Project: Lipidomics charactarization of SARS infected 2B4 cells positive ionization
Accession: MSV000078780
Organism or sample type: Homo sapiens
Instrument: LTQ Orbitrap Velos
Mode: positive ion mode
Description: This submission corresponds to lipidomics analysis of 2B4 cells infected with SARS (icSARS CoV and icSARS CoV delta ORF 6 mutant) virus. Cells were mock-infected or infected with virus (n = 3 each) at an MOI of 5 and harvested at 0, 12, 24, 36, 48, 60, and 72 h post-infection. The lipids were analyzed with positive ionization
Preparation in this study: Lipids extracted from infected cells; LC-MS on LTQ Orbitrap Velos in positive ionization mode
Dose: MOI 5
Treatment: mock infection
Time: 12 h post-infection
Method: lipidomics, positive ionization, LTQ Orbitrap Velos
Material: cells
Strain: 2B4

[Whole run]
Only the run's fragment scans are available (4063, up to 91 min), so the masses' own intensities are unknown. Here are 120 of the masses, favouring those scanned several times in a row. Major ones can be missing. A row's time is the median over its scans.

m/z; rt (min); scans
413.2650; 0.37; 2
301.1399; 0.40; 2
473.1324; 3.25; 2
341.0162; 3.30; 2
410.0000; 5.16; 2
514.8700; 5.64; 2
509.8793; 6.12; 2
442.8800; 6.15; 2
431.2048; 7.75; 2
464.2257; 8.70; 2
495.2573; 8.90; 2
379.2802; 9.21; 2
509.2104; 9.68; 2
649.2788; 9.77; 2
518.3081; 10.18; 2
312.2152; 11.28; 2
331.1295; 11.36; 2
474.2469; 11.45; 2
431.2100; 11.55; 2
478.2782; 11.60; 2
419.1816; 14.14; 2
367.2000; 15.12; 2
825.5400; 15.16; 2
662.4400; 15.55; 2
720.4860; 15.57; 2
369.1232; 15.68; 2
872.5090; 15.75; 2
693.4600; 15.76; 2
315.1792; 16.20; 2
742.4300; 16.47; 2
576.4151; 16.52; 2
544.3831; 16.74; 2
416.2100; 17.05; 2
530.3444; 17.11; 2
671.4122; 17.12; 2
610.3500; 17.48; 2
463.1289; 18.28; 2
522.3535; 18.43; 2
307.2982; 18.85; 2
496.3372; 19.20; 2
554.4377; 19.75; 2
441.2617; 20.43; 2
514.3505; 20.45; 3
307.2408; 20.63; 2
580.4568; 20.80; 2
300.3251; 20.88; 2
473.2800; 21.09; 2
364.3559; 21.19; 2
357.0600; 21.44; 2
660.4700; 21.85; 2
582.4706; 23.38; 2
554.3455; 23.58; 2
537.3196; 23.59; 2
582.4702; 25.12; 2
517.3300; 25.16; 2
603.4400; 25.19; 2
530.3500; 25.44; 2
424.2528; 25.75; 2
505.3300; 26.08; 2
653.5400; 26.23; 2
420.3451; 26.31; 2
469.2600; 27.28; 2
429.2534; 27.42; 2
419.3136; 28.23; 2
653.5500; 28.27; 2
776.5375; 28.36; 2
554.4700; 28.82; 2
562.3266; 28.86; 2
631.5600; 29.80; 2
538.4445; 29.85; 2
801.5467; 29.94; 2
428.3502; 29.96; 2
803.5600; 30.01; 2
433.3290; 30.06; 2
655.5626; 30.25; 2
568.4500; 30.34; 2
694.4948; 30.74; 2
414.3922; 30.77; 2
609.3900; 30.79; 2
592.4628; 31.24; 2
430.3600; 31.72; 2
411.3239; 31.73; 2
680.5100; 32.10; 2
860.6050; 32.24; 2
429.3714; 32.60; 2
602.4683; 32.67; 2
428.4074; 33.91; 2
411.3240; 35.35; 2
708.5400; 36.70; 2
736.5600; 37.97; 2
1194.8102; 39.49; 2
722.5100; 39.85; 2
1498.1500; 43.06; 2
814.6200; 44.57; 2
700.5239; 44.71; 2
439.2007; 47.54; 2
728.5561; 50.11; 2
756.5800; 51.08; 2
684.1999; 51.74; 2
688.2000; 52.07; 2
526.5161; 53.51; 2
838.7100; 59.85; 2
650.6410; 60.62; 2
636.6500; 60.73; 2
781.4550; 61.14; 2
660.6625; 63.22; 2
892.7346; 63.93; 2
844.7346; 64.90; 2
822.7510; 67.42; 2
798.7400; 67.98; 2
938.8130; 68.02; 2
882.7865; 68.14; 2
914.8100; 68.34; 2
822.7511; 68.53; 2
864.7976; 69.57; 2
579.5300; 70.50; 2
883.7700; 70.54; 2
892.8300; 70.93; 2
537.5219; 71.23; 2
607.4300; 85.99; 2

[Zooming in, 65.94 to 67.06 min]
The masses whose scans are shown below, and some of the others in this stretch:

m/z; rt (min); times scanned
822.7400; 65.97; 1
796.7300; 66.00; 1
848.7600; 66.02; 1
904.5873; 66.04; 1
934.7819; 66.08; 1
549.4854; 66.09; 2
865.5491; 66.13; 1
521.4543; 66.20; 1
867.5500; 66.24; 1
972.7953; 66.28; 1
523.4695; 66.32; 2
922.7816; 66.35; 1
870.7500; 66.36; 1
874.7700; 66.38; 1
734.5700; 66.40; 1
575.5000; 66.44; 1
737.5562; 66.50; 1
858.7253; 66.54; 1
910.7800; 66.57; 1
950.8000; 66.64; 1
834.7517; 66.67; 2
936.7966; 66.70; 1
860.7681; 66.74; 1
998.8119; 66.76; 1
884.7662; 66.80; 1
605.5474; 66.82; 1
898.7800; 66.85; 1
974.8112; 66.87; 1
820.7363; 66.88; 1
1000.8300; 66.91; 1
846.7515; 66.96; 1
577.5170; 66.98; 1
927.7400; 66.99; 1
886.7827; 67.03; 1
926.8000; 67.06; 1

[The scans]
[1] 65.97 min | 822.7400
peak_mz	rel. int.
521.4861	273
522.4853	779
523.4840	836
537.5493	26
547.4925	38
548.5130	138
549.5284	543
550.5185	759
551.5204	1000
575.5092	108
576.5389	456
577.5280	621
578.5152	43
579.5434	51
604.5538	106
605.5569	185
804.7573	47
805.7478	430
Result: Ion formula probably C51H98NO6+. The selected precursor is its M+2 isotope peak.

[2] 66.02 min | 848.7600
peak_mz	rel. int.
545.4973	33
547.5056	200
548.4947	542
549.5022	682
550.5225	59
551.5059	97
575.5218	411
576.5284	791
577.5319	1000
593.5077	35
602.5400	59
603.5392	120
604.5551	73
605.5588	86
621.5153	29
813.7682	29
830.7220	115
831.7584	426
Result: Ion formula probably C53H100NO6+. The selected precursor is its M+2 isotope peak.

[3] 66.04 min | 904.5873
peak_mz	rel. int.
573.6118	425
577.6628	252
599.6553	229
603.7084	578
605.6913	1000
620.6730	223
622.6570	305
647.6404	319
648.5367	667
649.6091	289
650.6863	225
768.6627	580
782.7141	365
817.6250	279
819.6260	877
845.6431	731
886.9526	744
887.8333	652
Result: Ion formula probably C47H87NO13P+.

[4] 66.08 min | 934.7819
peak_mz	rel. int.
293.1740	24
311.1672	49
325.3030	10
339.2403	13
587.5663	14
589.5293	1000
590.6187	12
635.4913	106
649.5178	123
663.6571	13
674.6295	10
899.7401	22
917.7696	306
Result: Composition C60H104NO6+; not identified further. A better scan would help confirm this.

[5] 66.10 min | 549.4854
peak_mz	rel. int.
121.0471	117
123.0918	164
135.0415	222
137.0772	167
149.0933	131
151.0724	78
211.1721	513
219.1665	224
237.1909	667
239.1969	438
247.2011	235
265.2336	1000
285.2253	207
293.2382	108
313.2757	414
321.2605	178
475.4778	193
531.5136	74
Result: Composition C35H65O4+; not identified further. A better scan would help confirm this.

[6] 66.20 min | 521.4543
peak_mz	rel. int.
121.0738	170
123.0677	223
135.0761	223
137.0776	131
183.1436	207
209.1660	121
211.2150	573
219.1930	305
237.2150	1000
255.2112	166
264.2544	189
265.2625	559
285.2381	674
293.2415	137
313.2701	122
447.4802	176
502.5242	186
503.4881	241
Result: Composition C33H61O4+; not identified further. A better scan would help confirm this. Some main peaks are unassigned, so the spectrum may be mixed.

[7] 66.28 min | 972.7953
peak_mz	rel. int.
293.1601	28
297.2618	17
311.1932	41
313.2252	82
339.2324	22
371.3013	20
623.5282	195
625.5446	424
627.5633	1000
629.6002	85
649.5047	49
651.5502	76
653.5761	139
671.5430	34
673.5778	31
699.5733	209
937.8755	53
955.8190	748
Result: Ion formula probably C63H106NO6+. A better scan would help confirm this.

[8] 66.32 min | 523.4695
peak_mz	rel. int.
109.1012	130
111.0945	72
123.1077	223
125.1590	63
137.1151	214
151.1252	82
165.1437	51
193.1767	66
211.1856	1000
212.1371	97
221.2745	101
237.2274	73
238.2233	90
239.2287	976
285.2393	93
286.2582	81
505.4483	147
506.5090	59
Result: Composition C33H63O4+; not identified further. A better scan would help confirm this.

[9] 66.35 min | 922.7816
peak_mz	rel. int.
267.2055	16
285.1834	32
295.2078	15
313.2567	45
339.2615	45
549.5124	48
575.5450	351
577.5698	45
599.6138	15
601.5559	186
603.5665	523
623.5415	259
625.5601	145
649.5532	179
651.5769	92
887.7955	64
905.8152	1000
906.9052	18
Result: Ion formula probably C59H104NO6+.

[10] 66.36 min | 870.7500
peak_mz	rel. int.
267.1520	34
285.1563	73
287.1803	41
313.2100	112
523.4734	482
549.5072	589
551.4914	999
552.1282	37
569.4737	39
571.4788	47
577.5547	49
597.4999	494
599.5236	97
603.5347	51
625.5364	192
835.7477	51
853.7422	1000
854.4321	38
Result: Ion formula probably C55H100NO6+.

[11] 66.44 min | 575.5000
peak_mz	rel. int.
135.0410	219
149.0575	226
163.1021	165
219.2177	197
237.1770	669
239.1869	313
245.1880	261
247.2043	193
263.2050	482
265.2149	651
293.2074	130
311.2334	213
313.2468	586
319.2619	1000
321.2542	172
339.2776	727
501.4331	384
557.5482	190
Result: Ion formula probably C37H67O4+.

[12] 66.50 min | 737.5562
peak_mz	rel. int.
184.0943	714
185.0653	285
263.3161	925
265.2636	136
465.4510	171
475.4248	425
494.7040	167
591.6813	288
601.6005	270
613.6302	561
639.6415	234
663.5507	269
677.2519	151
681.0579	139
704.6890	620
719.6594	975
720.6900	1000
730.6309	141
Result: Ion formula probably C42H78N2O6P+. A better scan would help confirm this. Some main peaks are unassigned, so the spectrum may be mixed.

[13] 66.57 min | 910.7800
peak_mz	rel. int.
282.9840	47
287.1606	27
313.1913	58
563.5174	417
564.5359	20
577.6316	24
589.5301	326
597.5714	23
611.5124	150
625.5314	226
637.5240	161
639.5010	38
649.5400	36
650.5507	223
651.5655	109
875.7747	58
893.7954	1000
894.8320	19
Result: Ion formula probably C58H104NO6+. A better scan would help confirm this.

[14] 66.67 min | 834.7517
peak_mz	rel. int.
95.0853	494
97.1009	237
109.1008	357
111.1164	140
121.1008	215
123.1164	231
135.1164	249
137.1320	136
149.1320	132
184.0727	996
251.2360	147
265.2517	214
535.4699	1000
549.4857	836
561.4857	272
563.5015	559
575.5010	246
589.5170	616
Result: Level 3: TG 49:2 | C52H96O6 | [M+NH4]+.
Peak assignments:
95.0853 = C7H11+
97.1009 = C7H13+
109.1008 = C8H13+
111.1164 = C8H15+
121.1008 = C9H13+
123.1164 = C9H15+
135.1164 = C10H15+
137.1320 = C10H17+
149.1320 = C11H17+
251.2360 = C17H31O+
265.2517 = C18H33O+
535.4699 = C34H63O4+
549.4857 = C35H65O4+
561.4857 = C36H65O4+
563.5015 = C36H67O4+
575.5010 = C37H67O4+
589.5170 = C38H69O4+

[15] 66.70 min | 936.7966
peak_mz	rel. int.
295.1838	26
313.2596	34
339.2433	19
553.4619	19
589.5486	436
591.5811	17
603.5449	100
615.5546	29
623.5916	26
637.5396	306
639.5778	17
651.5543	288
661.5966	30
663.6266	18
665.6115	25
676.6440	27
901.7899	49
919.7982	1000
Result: Ion formula probably C60H106NO6+. A better scan would help confirm this.
Peak assignments:
637.5396 = C39H73O6+
651.5543 = C40H75O6+
919.7982 = C60H105NO5+•

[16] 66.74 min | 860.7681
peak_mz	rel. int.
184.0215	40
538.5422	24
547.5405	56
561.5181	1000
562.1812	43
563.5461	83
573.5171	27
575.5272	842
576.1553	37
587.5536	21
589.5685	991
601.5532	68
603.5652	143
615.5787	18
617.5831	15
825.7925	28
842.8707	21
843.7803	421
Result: Composition C54H102NO6+; not identified further. A better scan would help confirm this.

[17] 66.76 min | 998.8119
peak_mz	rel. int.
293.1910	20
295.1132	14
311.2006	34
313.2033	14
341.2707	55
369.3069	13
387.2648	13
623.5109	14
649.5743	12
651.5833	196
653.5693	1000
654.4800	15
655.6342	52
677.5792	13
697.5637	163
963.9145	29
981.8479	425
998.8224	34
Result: Ion formula probably C65H108NO6+.
Peak assignments:
651.5833 = C48H75+
653.5693 = C40H77O6+
655.6342 = C45H83O2+
697.5637 = C44H75NO5+•
998.8224 = C65H108NO6+ (precursor)

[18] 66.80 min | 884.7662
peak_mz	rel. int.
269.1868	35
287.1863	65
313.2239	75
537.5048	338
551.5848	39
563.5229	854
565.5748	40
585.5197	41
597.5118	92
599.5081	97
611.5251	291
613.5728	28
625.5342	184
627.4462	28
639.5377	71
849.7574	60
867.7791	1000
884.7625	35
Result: Ion formula probably C56H102NO6+.

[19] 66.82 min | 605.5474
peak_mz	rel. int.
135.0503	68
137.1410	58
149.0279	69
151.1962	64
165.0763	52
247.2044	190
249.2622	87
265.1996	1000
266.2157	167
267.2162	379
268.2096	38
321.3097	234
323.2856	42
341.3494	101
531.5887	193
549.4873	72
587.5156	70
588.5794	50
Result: Composition C39H73O4+; not identified further. A better scan would help confirm this.

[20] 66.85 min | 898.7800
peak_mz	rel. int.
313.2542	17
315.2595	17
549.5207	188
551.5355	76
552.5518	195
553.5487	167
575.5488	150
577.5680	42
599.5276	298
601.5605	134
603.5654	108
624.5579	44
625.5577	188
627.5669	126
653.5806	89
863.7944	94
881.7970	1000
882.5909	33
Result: Ion formula probably C57H104NO6+. A better scan would help confirm this.

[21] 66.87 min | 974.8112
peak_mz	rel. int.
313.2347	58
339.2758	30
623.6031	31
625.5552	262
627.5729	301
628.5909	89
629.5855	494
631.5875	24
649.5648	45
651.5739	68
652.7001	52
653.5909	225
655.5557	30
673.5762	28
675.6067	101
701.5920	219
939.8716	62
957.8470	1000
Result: Ion formula probably C63H108NO6+. A better scan would help confirm this.
Peak assignments:
625.5552 = C42H73O3+
627.5729 = C45H73N+•
629.5855 = C42H77O3+
675.6067 = C47H79O2+
701.5920 = C44H79NO5+•

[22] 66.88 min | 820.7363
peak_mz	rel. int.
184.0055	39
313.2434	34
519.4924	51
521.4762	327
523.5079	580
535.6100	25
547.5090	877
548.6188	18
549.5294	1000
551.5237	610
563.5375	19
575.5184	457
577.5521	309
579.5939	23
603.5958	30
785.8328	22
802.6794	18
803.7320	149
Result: Ion formula probably C51H98NO6+. A better scan would help confirm this.

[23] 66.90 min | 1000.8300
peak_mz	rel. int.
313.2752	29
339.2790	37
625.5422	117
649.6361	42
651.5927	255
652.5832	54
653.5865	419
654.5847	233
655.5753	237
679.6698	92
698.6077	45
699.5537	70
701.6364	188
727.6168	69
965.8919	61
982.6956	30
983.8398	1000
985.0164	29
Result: Ion formula probably C65H110NO6+.

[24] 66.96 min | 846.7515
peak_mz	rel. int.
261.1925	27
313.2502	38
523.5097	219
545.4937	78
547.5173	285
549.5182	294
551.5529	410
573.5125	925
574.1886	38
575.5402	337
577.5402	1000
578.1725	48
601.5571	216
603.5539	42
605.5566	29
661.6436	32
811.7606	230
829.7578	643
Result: Ion formula probably C53H100NO6+.

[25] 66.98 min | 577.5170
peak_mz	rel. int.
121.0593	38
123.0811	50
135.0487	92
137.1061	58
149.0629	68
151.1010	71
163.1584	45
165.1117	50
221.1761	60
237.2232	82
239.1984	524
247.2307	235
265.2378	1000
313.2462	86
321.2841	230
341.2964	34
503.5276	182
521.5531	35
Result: Ion formula probably C37H69O4+. A better scan would help confirm this.

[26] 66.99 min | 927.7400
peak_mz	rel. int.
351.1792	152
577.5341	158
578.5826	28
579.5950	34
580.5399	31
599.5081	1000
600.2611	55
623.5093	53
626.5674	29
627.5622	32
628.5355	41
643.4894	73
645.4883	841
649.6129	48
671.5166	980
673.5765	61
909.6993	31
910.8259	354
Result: Ion formula probably C61H99O6+.

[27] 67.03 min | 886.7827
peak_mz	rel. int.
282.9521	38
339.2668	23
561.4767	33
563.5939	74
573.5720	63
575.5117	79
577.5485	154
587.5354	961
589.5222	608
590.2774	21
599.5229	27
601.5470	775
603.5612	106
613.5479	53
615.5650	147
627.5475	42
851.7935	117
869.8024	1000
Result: Ion formula probably C56H104NO6+.

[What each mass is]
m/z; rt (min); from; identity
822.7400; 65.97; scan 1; perhaps an isotope peak of C51H98NO6+
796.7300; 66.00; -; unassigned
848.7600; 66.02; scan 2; perhaps an isotope peak of C53H100NO6+
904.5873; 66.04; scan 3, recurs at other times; tentatively C47H87NO13P+ (perhaps background, or a peak's tail)
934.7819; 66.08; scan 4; probably C60H104NO6+
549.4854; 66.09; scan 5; probably C35H65O4+
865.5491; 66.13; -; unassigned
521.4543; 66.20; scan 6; probably C33H61O4+ (the spectrum may be mixed)
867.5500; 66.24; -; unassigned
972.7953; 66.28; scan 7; tentatively C63H106NO6+
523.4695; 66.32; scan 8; probably C33H63O4+
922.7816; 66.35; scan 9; tentatively C59H104NO6+
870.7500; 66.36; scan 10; tentatively C55H100NO6+
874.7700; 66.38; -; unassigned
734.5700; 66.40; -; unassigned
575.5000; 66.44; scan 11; tentatively C37H67O4+
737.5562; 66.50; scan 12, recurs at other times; tentatively C42H78N2O6P+ (the spectrum may be mixed) (perhaps background, or a peak's tail)
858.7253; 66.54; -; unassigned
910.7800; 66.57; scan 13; tentatively C58H104NO6+
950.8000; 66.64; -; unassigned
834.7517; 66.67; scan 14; TG 49:2, C52H96O6 [M+NH4]+
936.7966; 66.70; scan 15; tentatively C60H106NO6+
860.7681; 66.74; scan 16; probably C54H102NO6+
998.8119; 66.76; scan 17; tentatively C65H108NO6+
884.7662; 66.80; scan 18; tentatively C56H102NO6+
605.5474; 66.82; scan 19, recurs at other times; probably C39H73O4+ (perhaps background, or a peak's tail)
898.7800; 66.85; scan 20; tentatively C57H104NO6+
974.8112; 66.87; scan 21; tentatively C63H108NO6+
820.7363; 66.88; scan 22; tentatively C51H98NO6+
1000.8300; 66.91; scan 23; tentatively C65H110NO6+
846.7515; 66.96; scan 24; tentatively C53H100NO6+
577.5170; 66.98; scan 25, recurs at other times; tentatively C37H69O4+ (perhaps background, or a peak's tail)
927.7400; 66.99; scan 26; tentatively C61H99O6+
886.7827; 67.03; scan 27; tentatively C56H104NO6+
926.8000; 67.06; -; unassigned